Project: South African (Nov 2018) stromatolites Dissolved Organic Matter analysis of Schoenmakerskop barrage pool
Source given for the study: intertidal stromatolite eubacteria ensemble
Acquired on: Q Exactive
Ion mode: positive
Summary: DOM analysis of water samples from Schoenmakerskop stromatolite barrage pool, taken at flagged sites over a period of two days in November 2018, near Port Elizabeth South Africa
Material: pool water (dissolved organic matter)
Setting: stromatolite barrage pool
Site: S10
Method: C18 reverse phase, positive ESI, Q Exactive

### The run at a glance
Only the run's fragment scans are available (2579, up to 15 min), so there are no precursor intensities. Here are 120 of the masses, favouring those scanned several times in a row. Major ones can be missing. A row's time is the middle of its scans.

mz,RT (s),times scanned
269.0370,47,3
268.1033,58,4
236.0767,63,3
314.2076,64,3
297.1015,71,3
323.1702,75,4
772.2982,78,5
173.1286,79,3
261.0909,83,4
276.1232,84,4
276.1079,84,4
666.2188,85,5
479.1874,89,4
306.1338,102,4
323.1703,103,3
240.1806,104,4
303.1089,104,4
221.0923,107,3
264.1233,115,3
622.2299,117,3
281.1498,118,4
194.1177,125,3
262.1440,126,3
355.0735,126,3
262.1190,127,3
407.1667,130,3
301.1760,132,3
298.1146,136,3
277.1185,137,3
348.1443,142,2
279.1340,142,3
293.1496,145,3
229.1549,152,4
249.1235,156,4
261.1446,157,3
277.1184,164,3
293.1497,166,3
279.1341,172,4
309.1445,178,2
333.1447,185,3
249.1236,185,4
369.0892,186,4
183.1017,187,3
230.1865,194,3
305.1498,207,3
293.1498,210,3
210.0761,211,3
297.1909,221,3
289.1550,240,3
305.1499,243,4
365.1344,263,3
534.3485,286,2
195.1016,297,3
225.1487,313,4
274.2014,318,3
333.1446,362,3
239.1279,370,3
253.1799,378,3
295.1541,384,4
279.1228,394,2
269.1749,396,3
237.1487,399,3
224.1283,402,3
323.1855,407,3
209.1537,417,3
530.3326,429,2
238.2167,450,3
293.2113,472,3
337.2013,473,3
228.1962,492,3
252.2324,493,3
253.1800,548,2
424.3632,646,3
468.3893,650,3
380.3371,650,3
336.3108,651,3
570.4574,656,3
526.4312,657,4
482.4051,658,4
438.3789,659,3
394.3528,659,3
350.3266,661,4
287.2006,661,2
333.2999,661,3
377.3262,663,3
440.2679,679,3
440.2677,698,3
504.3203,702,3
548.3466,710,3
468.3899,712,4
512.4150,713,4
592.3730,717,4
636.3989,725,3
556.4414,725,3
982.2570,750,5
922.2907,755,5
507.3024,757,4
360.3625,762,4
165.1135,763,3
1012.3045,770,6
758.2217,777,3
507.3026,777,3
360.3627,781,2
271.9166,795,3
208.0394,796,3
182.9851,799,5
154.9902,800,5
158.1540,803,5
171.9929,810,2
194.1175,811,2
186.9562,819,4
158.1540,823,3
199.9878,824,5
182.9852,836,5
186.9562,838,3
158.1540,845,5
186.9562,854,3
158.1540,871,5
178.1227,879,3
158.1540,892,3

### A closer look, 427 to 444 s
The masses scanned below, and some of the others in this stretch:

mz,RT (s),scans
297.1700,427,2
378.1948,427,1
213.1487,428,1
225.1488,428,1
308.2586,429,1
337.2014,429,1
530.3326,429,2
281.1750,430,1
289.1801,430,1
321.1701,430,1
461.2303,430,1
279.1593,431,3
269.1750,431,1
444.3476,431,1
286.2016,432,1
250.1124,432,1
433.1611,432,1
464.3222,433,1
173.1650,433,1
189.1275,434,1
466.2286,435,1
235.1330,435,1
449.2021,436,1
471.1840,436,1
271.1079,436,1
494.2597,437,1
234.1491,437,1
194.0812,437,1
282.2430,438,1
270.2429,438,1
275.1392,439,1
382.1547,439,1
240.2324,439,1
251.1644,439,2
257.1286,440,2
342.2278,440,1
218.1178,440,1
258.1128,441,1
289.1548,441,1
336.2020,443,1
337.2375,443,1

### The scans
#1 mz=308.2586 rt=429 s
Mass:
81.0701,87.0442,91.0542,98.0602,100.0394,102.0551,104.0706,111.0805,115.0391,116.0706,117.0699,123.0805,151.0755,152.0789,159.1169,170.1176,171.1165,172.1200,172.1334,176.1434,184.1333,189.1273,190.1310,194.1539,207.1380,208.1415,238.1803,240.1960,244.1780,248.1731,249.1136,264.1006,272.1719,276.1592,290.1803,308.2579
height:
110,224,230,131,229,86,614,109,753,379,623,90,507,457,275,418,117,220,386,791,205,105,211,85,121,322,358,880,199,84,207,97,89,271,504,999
Ion formula probably C19H34NO2+. Estimated probability 0.74.
Peak assignments:
- 308.2579 C19H34NO2+ precursor
- 240.1960 C14H26NO2+ (C5H8 lost)
- 238.1803 C14H24NO2+ (C5H10 lost)
- 207.1380 C13H19O2+ (C6H15N lost)
- 194.1539 C12H20NO+ (C7H14O lost)
- 184.1333 C10H18NO2+ (C9H16 lost)
- 176.1434 C12H18N+ (C7H16O2 lost)
- 172.1334 C9H18NO2+ (C10H16 lost)
- 170.1176 C9H16NO2+ (C10H18 lost)
- 159.1169 C12H15+
- 151.0755 C9H11O2+ (C10H23N lost)
- 123.0805 C8H11O+ (C11H23NO lost)
- 117.0699 C9H9+
- 116.0706 C5H10NO2+ (C14H24 lost)
- 111.0805 C7H11O+ (C12H23NO lost)
- 104.0706 C4H10NO2+
- 102.0551 C4H8NO2+
- 100.0394 C4H6NO2+
- 98.0602 C5H8NO+
- 91.0542 C7H7+
- 87.0442 C4H7O2+
- 81.0701 C6H9+

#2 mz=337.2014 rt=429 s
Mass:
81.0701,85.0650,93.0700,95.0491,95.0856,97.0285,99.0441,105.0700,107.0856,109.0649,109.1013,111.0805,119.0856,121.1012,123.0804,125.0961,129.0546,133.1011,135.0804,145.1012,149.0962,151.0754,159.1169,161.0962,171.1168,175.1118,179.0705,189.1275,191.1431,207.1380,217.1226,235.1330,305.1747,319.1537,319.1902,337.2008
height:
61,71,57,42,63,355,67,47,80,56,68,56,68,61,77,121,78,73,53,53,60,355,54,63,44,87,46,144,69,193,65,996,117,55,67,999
Composition C19H29O5+; not identified further. Estimated probability 1.00.
Peak assignments:
- 337.2008 C19H29O5+ precursor
- 319.1902 C19H27O4+ (H2O lost)
- 305.1747 C18H25O4+ (CH4O lost)
- 235.1330 C14H19O3+ (C5H10O2 lost)
- 217.1226 C14H17O2+ (C5H12O3 lost)
- 207.1380 C13H19O2+ (C6H10O3 lost)
- 191.1431 C13H19O+ (C6H10O4 lost)
- 189.1275 C13H17O+ (C6H12O4 lost)
- 179.0705 C10H11O3+ (C9H18O2 lost)
- 175.1118 C12H15O+ (C7H14O4 lost)
- 171.1168 C13H15+ (C6H14O5 lost)
- 161.0962 C11H13O+ (C8H16O4 lost)
- 159.1169 C12H15+ (C7H14O5 lost)
- 151.0754 C9H11O2+ (C10H18O3 lost)
- 149.0962 C10H13O+ (C9H16O4 lost)
- 145.1012 C11H13+ (C8H16O5 lost)
- 135.0804 C9H11O+
- 133.1011 C10H13+
- 129.0546 C6H9O3+
- 125.0961 C8H13O+
- 123.0804 C8H11O+
- 119.0856 C9H11+
- 111.0805 C7H11O+
- 109.1013 C8H13+
- 109.0649 C7H9O+
- 107.0856 C8H11+
- 105.0700 C8H9+
- 99.0441 C5H7O2+
- 97.0285 C5H5O2+
- 95.0856 C7H11+
- 95.0491 C6H7O+
- 93.0700 C7H9+
- 85.0650 C5H9O+
- 81.0701 C6H9+

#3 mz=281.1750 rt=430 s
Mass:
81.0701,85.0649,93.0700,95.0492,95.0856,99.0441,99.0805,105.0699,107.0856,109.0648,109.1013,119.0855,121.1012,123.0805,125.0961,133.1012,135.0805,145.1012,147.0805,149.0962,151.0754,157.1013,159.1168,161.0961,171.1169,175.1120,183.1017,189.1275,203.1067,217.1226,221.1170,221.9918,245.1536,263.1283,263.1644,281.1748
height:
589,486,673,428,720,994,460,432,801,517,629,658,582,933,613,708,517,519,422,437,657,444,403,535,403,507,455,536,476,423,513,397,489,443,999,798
Composition C16H25O4+; not identified further. A better scan would help confirm this. Estimated probability 0.98.
Peak assignments:
- 281.1748 C16H25O4+ precursor
- 263.1644 C16H23O3+ (H2O lost)
- 245.1536 C16H21O2+ (2 H2O lost)
- 221.1170 C13H17O3+ (C3H8O lost)
- 217.1226 C14H17O2+
- 203.1067 C13H15O2+
- 189.1275 C13H17O+ (C3H8O3 lost)
- 183.1017 C10H15O3+ (C6H10O lost)
- 175.1120 C12H15O+ (C4H10O3 lost)
- 171.1169 C13H15+
- 161.0961 C11H13O+ (C5H12O3 lost)
- 159.1168 C12H15+ (C4H10O4 lost)
- 151.0754 C9H11O2+ (C7H14O2 lost)
- 149.0962 C10H13O+ (C6H12O3 lost)
- 147.0805 C10H11O+ (C6H14O3 lost)
- 145.1012 C11H13+ (C5H12O4 lost)
- 135.0805 C9H11O+ (C7H14O3 lost)
- 133.1012 C10H13+ (C6H12O4 lost)
- 125.0961 C8H13O+ (C8H12O3 lost)
- 123.0805 C8H11O+ (C8H14O3 lost)
- 119.0855 C9H11+ (C7H14O4 lost)
- 109.1013 C8H13+ (C8H12O4 lost)
- 109.0648 C7H9O+ (C9H16O3 lost)
- 107.0856 C8H11+ (C8H14O4 lost)
- 105.0699 C8H9+ (C8H16O4 lost)
- 99.0805 C6H11O+ (C10H14O3 lost)
- 99.0441 C5H7O2+ (C11H18O2 lost)
- 95.0856 C7H11+ (C9H14O4 lost)
- 95.0492 C6H7O+ (C10H18O3 lost)
- 93.0700 C7H9+ (C9H16O4 lost)
- 85.0649 C5H9O+ (C11H16O3 lost)
- 81.0701 C6H9+

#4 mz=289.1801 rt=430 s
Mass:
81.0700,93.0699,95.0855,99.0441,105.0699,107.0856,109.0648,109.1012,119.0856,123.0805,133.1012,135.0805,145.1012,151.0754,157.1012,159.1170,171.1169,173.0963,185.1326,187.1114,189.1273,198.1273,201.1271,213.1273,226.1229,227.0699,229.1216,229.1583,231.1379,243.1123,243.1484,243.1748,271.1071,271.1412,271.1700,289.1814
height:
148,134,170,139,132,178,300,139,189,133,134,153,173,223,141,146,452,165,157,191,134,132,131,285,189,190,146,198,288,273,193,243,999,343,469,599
Composition C18H25O3+; not identified further. Estimated probability 1.00.
Peak assignments:
- 289.1814 C18H25O3+ precursor
- 271.1700 C18H23O2+ (H2O lost)
- 243.1748 C17H23O+ (CH2O2 lost)
- 231.1379 C15H19O2+ (C3H6O lost)
- 229.1583 C16H21O+ (C2H4O2 lost)
- 229.1216 C15H17O2+ (C3H8O lost)
- 213.1273 C15H17O+ (C3H8O2 lost)
- 201.1271 C14H17O+ (C4H8O2 lost)
- 189.1273 C13H17O+ (C5H8O2 lost)
- 187.1114 C13H15O+ (C5H10O2 lost)
- 185.1326 C14H17+ (C4H8O3 lost)
- 173.0963 C12H13O+ (C6H12O2 lost)
- 171.1169 C13H15+ (C5H10O3 lost)
- 159.1170 C12H15+ (C6H10O3 lost)
- 157.1012 C12H13+ (C6H12O3 lost)
- 151.0754 C9H11O2+ (C9H14O lost)
- 145.1012 C11H13+ (C7H12O3 lost)
- 135.0805 C9H11O+ (C9H14O2 lost)
- 133.1012 C10H13+ (C8H12O3 lost)
- 123.0805 C8H11O+ (C10H14O2 lost)
- 119.0856 C9H11+ (C9H14O3 lost)
- 109.1012 C8H13+ (C10H12O3 lost)
- 109.0648 C7H9O+ (C11H16O2 lost)
- 107.0856 C8H11+ (C10H14O3 lost)
- 105.0699 C8H9+ (C10H16O3 lost)
- 99.0441 C5H7O2+ (C13H18O lost)
- 95.0855 C7H11+ (C11H14O3 lost)
- 93.0699 C7H9+ (C11H16O3 lost)
- 81.0700 C6H9+

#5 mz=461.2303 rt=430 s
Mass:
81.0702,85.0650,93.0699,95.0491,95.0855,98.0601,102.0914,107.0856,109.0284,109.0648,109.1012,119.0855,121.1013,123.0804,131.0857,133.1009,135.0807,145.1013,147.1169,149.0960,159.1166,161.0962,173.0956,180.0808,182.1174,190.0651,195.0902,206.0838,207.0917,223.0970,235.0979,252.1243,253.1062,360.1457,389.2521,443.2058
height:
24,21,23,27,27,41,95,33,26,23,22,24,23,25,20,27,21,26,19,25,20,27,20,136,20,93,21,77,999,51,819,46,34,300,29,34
C25H29N6O3+; most likely C25H28N6O3 as [M+H]+. No structure assigned. Estimated probability 0.97. Likely class: Benzene and substituted derivatives.
Peak assignments:
- 360.1457 C20H18N5O2+ (C5H11NO lost)
- 252.1243 C14H14N5+
- 235.0979 C14H11N4+
- 223.0970 C13H11N4+
- 207.0917 C14H11N2+
- 190.0651 C14H8N+
- 180.0808 C13H10N+
- 102.0914 C5H12NO+
- 98.0601 C5H8NO+

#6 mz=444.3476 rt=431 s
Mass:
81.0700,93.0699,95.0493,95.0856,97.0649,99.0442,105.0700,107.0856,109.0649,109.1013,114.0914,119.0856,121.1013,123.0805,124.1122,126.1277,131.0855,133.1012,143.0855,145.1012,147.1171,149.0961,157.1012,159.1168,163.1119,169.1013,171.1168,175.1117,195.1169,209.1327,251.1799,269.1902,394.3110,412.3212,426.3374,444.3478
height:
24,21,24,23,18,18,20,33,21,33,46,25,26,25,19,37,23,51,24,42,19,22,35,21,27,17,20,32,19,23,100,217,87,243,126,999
Composition C28H46NO3+; not identified further. Estimated probability 0.98.
Peak assignments:
- 444.3478 C28H46NO3+ precursor
- 426.3374 C28H44NO2+ (H2O lost)
- 412.3212 C27H42NO2+ (CH4O lost)
- 394.3110 C27H40NO+
- 269.1902 C19H25O+ (C9H21NO2 lost)
- 209.1327 C16H17+
- 195.1169 C15H15+
- 175.1117 C12H15O+
- 171.1168 C13H15+
- 169.1013 C13H13+
- 163.1119 C11H15O+
- 159.1168 C12H15+
- 157.1012 C12H13+
- 149.0961 C10H13O+
- 147.1171 C11H15+
- 145.1012 C11H13+
- 143.0855 C11H11+
- 133.1012 C10H13+
- 131.0855 C10H11+
- 126.1277 C8H16N+
- 124.1122 C8H14N+
- 123.0805 C8H11O+
- 119.0856 C9H11+
- 114.0914 C6H12NO+
- 109.1013 C8H13+
- 109.0649 C7H9O+
- 107.0856 C8H11+
- 105.0700 C8H9+
- 99.0442 C5H7O2+
- 97.0649 C6H9O+
- 95.0856 C7H11+
- 95.0493 C6H7O+
- 93.0699 C7H9+
- 81.0700 C6H9+

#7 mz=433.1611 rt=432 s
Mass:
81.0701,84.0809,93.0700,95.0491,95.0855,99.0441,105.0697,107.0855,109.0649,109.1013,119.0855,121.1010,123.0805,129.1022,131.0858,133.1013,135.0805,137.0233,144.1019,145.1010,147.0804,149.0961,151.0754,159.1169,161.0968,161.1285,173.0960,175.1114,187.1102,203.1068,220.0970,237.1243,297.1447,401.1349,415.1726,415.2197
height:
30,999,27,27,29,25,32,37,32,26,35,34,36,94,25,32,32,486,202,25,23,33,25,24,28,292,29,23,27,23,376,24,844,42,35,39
[M+H]+ of C21H24N2O8, probably methyl (2S)-2,6-bis[(2,3-dihydroxybenzoyl)amino]hexanoate, COC(=O)C(CCCCNC(=O)c1cccc(O)c1O)NC(=O)c1cccc(O)c1O. Estimated probability 0.73.
Peak assignments:
- 401.1349 C20H21N2O7+ (CH4O lost)
- 297.1447 C14H21N2O5+ (C7H4O3 lost)
- 220.0970 C12H14NO3+
- 161.1285 C7H17N2O2+
- 144.1019 C7H14NO2+
- 137.0233 C7H5O3+ from *C(=O)c1cccc(O)c1O
- 129.1022 C6H13N2O+
- 84.0809 C5H10N+
Ranked candidates for C21H24N2O8 [M+H]+:
- methyl (2S)-2,6-bis[(2,3-dihydroxybenzoyl)amino]hexanoate, COC(=O)C(CCCCNC(=O)c1cccc(O)c1O)NC(=O)c1cccc(O)c1O 73%
- methyl 2,6-bis[(3,4-dihydroxybenzoyl)amino]hexanoate, COC(=O)C(CCCCNC(=O)c1ccc(O)c(O)c1)NC(=O)c1ccc(O)c(O)c1 4%
- other 23%

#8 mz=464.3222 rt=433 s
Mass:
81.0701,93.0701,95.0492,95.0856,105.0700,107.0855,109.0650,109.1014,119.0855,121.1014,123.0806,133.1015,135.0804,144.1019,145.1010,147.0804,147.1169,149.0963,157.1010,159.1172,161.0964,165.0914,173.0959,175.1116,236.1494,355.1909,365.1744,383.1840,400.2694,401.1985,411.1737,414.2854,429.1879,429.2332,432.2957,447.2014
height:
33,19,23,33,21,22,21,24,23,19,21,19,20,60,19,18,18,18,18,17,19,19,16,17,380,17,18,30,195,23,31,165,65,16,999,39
Ion formula probably C23H46NO8+. Estimated probability 0.57.
Peak assignments:
- 432.2957 C22H42NO7+ (CH4O lost)
- 414.2854 C22H40NO6+
- 400.2694 C21H38NO6+
- 236.1494 C10H22NO5+
- 144.1019 C7H14NO2+

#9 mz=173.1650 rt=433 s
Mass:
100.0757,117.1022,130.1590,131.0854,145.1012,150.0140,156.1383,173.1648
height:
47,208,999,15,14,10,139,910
C9H21N2O+; most likely C9H20N2O as [M+H]+. No structure assigned. Estimated probability 0.99.
Peak assignments:
- 173.1648 C9H21N2O+ precursor
- 156.1383 C9H18NO+ (NH3 lost)
- 130.1590 C8H20N+ (HNCO lost)
- 117.1022 C5H13N2O+ (C4H8 lost)
- 100.0757 C5H10NO+ (C4H11N lost)
Ranked candidates for C9H20N2O [M+H]+:
- 1,1-dibutylurea, CCCCN(CCCC)C(N)=O 46%
- other 54%

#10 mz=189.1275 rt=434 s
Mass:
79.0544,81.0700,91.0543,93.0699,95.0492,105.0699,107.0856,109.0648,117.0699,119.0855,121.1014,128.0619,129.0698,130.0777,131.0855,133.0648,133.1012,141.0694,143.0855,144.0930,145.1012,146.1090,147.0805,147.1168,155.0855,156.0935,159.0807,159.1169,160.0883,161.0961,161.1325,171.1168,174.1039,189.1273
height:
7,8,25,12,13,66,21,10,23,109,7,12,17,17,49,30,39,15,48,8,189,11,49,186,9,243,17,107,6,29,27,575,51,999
Composition C13H17O+; not identified further. May be an in-source fragment. Estimated probability 1.00.
Peak assignments:
- 189.1273 C13H17O+ precursor
- 171.1168 C13H15+ (H2O lost)
- 161.1325 C12H17+ (CO lost)
- 161.0961 C11H13O+ (C2H4 lost)
- 159.1169 C12H15+ (CH2O lost)
- 156.0935 C12H12+•
- 147.1168 C11H15+ (C2H2O lost)
- 147.0805 C10H11O+ (C3H6 lost)
- 145.1012 C11H13+ (C2H4O lost)
- 143.0855 C11H11+ (C2H6O lost)
- 133.1012 C10H13+ (C3H4O lost)
- 133.0648 C9H9O+ (C4H8 lost)
- 131.0855 C10H11+ (C3H6O lost)
- 119.0855 C9H11+ (C4H6O lost)
- 105.0699 C8H9+ (C5H8O lost)
- 91.0543 C7H7+ (C6H10O lost)

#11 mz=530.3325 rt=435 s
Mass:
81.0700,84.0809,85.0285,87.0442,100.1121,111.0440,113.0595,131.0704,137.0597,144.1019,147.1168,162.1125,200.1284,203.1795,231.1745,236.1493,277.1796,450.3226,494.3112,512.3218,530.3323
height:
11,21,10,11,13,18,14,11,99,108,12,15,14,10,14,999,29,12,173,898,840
Ion formula probably C27H48NO9+. Estimated probability 0.69.
Peak assignments:
- 530.3323 C27H48NO9+ precursor
- 512.3218 C27H46NO8+ (H2O lost)
- 494.3112 C27H44NO7+ (2 H2O lost)
- 236.1493 C10H22NO5+
- 144.1019 C7H14NO2+
- 137.0597 C8H9O2+

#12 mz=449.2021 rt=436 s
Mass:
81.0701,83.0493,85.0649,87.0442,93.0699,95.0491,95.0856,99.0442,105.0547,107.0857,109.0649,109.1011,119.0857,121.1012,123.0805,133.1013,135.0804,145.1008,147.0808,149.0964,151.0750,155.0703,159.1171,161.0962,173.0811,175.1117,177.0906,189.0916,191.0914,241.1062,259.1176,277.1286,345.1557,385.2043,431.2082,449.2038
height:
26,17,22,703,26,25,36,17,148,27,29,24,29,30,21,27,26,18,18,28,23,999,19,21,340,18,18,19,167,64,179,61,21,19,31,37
[M+H]+ of C20H32O11; a weak lead is CC(O)CC(=O)OC(C)CC(=O)OC(C)CC(=O)OC(C)CC(=O)OC(C)CC(=O)O or something close to it. Estimated probability 0.51.
Peak assignments:
- 449.2038 C20H33O11+ precursor
- 277.1286 C12H21O7+ (C8H12O4 lost)
- 259.1176 C12H19O6+ (C8H14O5 lost)
- 241.1062 C12H17O5+
- 191.0914 C8H15O5+
- 173.0811 C8H13O4+
- 155.0703 C8H11O3+
- 105.0547 C4H9O3+
- 87.0442 C4H7O2+
Ranked candidates for C20H32O11 [M+H]+:
- CC(O)CC(=O)OC(C)CC(=O)OC(C)CC(=O)OC(C)CC(=O)OC(C)CC(=O)O 31%
- other 69%

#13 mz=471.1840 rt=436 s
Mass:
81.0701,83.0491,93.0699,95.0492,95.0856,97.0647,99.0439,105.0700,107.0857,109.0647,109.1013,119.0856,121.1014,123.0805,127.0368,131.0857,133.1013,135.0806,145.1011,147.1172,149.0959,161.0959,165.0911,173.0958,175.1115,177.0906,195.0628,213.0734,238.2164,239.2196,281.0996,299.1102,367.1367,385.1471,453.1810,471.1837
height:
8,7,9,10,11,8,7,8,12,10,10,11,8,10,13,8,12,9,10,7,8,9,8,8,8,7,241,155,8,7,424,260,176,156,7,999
Elutes with scan 12, and the two masses fit one molecule, C20H32O11, as [M+H]+ there and [M+Na]+ here. [M+Na]+ of C20H32O11, probably CC(O)CC(=O)OC(C)CC(=O)OC(C)CC(=O)OC(C)CC(=O)OC(C)CC(=O)O. Estimated probability 0.77.
Peak assignments:
- 471.1837 C20H32NaO11+ precursor
- 385.1471 C16H26NaO9+ (C4H6O2 lost)
- 367.1367 C16H24NaO8+ (C4H8O3 lost)
- 299.1102 C12H20NaO7+ (C8H12O4 lost)
- 281.0996 C12H18NaO6+ (C8H14O5 lost)
- 213.0734 C8H14NaO5+
- 195.0628 C8H12NaO4+
Ranked candidates for C20H32O11 [M+Na]+:
- CC(O)CC(=O)OC(C)CC(=O)OC(C)CC(=O)OC(C)CC(=O)OC(C)CC(=O)O 77%
- other 23%

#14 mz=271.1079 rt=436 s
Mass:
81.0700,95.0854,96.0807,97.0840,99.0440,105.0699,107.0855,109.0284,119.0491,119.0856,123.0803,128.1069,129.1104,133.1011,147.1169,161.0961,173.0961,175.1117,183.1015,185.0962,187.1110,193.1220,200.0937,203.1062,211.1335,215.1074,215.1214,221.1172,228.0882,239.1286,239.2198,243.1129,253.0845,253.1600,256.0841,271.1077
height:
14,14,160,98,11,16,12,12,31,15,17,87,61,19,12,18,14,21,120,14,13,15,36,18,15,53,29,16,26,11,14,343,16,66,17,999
C15H15N2O3+; most likely C15H14N2O3 as [M+H]+. No structure assigned. Estimated probability 0.71.
Peak assignments:
- 271.1077 C15H15N2O3+ precursor
- 243.1129 C14H15N2O2+ (CO lost)
- 215.1074 C14H15O2+ (CN2O lost)
- 203.1062 C13H15O2+ (C2N2O lost)
- 200.0937 C12H12N2O+•
- 185.0962 C13H13O+ (C2H2N2O2 lost)
- 175.1117 C12H15O+ (C3N2O2 lost)
- 161.0961 C11H13O+ (C4H2N2O2 lost)
- 123.0803 C8H11O+ (C7H4N2O2 lost)
- 119.0856 C9H11+ (C6H4N2O3 lost)
- 119.0491 C8H7O+ (C7H8N2O2 lost)
- 105.0699 C8H9+ (C7H6N2O3 lost)
- 96.0807 C6H10N+ (C9H5NO3 lost)

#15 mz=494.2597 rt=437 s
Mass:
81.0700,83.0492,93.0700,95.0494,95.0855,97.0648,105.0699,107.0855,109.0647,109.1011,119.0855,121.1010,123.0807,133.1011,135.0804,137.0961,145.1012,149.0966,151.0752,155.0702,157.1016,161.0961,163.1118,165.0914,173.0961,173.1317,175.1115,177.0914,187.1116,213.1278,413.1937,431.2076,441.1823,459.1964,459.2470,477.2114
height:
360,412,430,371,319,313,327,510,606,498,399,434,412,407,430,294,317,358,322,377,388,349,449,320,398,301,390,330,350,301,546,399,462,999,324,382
Ion formula probably C22H40NO11+. The call may need more than this one scan. Estimated probability 0.53.
Peak assignments:
- 459.2470 C22H37NO9+•
- 213.1278 C15H17O+
- 187.1116 C13H15O+
- 177.0914 C11H13O2+
- 175.1115 C12H15O+
- 173.1317 C13H17+
- 173.0961 C12H13O+
- 165.0914 C10H13O2+
- 163.1118 C11H15O+
- 161.0961 C11H13O+
- 157.1016 C12H13+
- 155.0702 C8H11O3+
- 151.0752 C9H11O2+
- 149.0966 C10H13O+
- 145.1012 C11H13+
- 137.0961 C9H13O+
- 135.0804 C9H11O+
- 133.1011 C10H13+
- 123.0807 C8H11O+
- 119.0855 C9H11+
- 109.1011 C8H13+
- 109.0647 C7H9O+
- 107.0855 C8H11+
- 105.0699 C8H9+
- 97.0648 C6H9O+
- 95.0855 C7H11+
- 95.0494 C6H7O+
- 93.0700 C7H9+
- 83.0492 C5H7O+
- 81.0700 C6H9+

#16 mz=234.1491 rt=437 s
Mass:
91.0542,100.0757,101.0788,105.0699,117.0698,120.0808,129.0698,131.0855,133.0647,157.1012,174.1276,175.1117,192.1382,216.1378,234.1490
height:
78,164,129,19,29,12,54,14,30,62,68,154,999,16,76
Composition C14H20NO2+; not identified further. Estimated probability 1.00.
Peak assignments:
- 234.1490 C14H20NO2+ precursor
- 192.1382 C12H18NO+ (C2H2O lost)
- 175.1117 C12H15O+ (C2H5NO lost)
- 174.1276 C12H16N+ (C2H4O2 lost)
- 157.1012 C12H13+ (C2H7NO2 lost)
- 129.0698 C10H9+ (C4H11NO2 lost)
- 100.0757 C5H10NO+ (C9H10O lost)
- 91.0542 C7H7+ (C7H13NO2 lost)

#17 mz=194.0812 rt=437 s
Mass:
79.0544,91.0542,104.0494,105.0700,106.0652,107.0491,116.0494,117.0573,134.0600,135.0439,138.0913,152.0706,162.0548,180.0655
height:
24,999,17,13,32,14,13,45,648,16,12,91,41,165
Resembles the [M+H]+ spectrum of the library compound (O=C(O)CCN1Cc2ccccc2C1=O, m/z 206.0812); the precursor differs by -C. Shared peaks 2, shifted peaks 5. So [M+H]+ of C10H11NO3. The formula is firmer than the structure.
Peak assignments:
- 134.0600 C8H8NO+ (C2H4O2 lost)
- 116.0494 C8H6N+ (C2H6O3 lost)
- 107.0491 C7H7O+ (C3H5NO2 lost)
- 106.0652 C7H8N+ (C3H4O3 lost)
- 104.0494 C7H6N+ (C3H6O3 lost)
- 91.0542 C7H7+ (C3H5NO3 lost)
- 79.0544 C6H7+ (C4H5NO3 lost)

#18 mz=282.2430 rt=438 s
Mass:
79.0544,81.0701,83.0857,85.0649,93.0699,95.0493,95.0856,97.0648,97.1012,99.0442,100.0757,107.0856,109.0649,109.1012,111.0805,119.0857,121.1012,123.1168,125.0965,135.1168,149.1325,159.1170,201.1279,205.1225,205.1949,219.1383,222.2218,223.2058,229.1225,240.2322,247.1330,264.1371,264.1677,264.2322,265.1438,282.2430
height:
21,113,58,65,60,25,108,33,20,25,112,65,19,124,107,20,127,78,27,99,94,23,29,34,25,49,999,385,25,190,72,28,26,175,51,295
Composition C17H32NO2+; not identified further. Estimated probability 0.99.
Peak assignments:
- 282.2430 C17H32NO2+ precursor
- 264.2322 C17H30NO+ (H2O lost)
- 240.2322 C15H30NO+ (C2H2O lost)
- 223.2058 C15H27O+ (C2H5NO lost)
- 222.2218 C15H28N+ (C2H4O2 lost)
- 149.1325 C11H17+ (C6H15NO2 lost)
- 135.1168 C10H15+ (C7H17NO2 lost)
- 123.1168 C9H15+ (C8H17NO2 lost)
- 111.0805 C7H11O+ (C10H21NO lost)
- 109.1012 C8H13+ (C9H19NO2 lost)
- 107.0856 C8H11+ (C9H21NO2 lost)
- 100.0757 C5H10NO+ (C12H22O lost)
- 95.0856 C7H11+ (C10H21NO2 lost)
- 93.0699 C7H9+ (C10H23NO2 lost)
- 85.0649 C5H9O+ (C12H23NO lost)
- 83.0857 C6H11+ (C11H21NO2 lost)
- 81.0701 C6H9+

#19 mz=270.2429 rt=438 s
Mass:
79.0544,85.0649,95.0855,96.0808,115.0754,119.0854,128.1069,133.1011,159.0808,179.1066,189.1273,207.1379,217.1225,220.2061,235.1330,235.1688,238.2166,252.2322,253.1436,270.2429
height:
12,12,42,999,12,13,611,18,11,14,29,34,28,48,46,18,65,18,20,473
Composition C16H32NO2+; not identified further. Estimated probability 0.99.
Peak assignments:
- 270.2429 C16H32NO2+ precursor
- 238.2166 C15H28NO+ (CH4O lost)
- 220.2061 C15H26N+
- 128.1069 C7H14NO+ (C9H18O lost)
- 96.0808 C6H10N+ (C10H22O2 lost)
- 95.0855 C7H11+ (C9H21NO2 lost)

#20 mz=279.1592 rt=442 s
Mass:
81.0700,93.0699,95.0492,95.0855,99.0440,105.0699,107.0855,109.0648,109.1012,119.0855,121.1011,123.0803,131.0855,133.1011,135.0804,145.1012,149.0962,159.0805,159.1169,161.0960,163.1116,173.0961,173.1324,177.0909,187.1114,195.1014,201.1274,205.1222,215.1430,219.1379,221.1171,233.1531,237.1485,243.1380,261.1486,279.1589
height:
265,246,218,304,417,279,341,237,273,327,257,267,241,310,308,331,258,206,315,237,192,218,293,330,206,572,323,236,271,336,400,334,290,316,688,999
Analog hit: artemisinin | CC1CCC2C(C)C(=O)OC3OC4(C)CCC1C32OO4 | [M+H-H2O]+ | delta +14.0157 | +CH2. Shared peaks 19, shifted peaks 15. Ion formula C16H23O4+. The formula is firmer than the structure.
Peak assignments:
- 279.1589 C16H23O4+ precursor
- 261.1486 C16H21O3+ (H2O lost)
- 243.1380 C16H19O2+ (2 H2O lost)
- 237.1485 C14H21O3+ (C2H2O lost)
- 233.1531 C15H21O2+ (CH2O2 lost)
- 221.1171 C13H17O3+ (C3H6O lost)
- 219.1379 C14H19O2+ (C2H4O2 lost)
- 215.1430 C15H19O+ (CH2O2 + H2O lost)
- 205.1222 C13H17O2+ (C3H6O2 lost)
- 201.1274 C14H17O+ (C2H6O3 lost)
- 187.1114 C13H15O+ (C3H8O3 lost)
- 177.0909 C11H13O2+ (C5H10O2 lost)
- 173.1324 C13H17+ (C3H6O4 lost)
- 173.0961 C12H13O+ (C4H10O3 lost)
- 163.1116 C11H15O+ (C5H8O3 lost)
- 161.0960 C11H13O+ (C5H10O3 lost)
- 159.1169 C12H15+ (C4H8O4 lost)
- 159.0805 C11H11O+ (C5H12O3 lost)
- 149.0962 C10H13O+ (C6H10O3 lost)
- 145.1012 C11H13+ (C5H10O4 lost)
- 135.0804 C9H11O+ (C7H12O3 lost)
- 133.1011 C10H13+ (C6H10O4 lost)
- 131.0855 C10H11+ (C6H12O4 lost)
- 123.0803 C8H11O+ (C8H12O3 lost)
- 119.0855 C9H11+ (C7H12O4 lost)
- 109.1012 C8H13+ (C8H10O4 lost)
- 109.0648 C7H9O+ (C9H14O3 lost)
- 107.0855 C8H11+ (C8H12O4 lost)
- 105.0699 C8H9+ (C8H14O4 lost)
- 95.0855 C7H11+ (C9H12O4 lost)
- 95.0492 C6H7O+ (C10H16O3 lost)
- 93.0699 C7H9+ (C9H14O4 lost)
- 81.0700 C6H9+ (C10H14O4 lost)

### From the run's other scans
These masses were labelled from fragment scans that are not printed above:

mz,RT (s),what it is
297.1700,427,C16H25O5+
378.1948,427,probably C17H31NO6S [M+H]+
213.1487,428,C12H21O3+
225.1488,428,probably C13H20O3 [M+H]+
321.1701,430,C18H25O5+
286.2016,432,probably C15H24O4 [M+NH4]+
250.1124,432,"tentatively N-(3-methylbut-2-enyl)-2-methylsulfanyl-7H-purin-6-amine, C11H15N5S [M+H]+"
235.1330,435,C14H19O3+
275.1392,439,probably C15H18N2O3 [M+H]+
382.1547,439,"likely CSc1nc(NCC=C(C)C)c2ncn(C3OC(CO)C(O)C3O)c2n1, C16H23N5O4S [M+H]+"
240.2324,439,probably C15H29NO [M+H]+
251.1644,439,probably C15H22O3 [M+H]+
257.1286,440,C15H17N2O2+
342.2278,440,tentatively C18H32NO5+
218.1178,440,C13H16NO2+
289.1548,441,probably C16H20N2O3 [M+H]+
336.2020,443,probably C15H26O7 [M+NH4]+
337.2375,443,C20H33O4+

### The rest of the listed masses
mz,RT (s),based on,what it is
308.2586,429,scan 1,tentatively C19H34NO2+
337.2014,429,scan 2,C19H29O5+
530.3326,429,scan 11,tentatively C27H48NO9+
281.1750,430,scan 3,probably C16H25O4+
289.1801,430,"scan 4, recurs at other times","C18H25O3+ (perhaps background, or a peak's tail)"
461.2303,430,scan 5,probably C25H28N6O3 [M+H]+
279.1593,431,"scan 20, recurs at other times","C16H23O4+ (perhaps background, or a peak's tail)"
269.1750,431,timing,probably [M+H]+ of the molecule that gives 286.2016 (C15H24O4)
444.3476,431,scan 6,C28H46NO3+
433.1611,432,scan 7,"likely methyl (2S)-2,6-bis[(2,3-dihydroxybenzoyl)amino]hexanoate, C21H24N2O8 [M+H]+"
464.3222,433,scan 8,tentatively C23H46NO8+
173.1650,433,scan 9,probably C9H20N2O [M+H]+
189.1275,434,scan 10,C13H17O+
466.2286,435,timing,probably [M+NH4]+ of the molecule that gives 471.1840 (C20H32O11)
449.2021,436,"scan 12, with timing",probably [M+H]+ of the molecule that gives 471.1840 (C20H32O11)
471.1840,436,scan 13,"likely CC(O)CC(=O)OC(C)CC(=O)OC(C)CC(=O)OC(C)CC(=O)OC(C)CC(=O)O, C20H32O11 [M+Na]+"
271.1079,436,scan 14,probably C15H14N2O3 [M+H]+
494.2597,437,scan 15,tentatively C22H40NO11+
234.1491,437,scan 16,C14H20NO2+
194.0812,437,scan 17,probably C10H11NO3 [M+H]+
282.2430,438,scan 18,C17H32NO2+
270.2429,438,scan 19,C16H32NO2+
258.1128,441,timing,probably [M+H-NH3]+ of the molecule that gives 275.1392 (C15H18N2O3)

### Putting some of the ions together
- At 432 s, 2 masses probably come from one molecule, C15H24O4: 286.2016 [M+NH4]+ and 269.1750 [M+H]+.
- At 436 s, 3 masses probably come from one molecule, likely CC(O)CC(=O)OC(C)CC(=O)OC(C)CC(=O)OC(C)CC(=O)OC(C)CC(=O)O (C20H32O11): 471.1840 [M+Na]+, 449.2021 [M+H]+ and 466.2286 [M+NH4]+.
- At 439 s, 2 masses probably come from one molecule, C15H18N2O3: 275.1392 [M+H]+ and 258.1128 [M+H-NH3]+.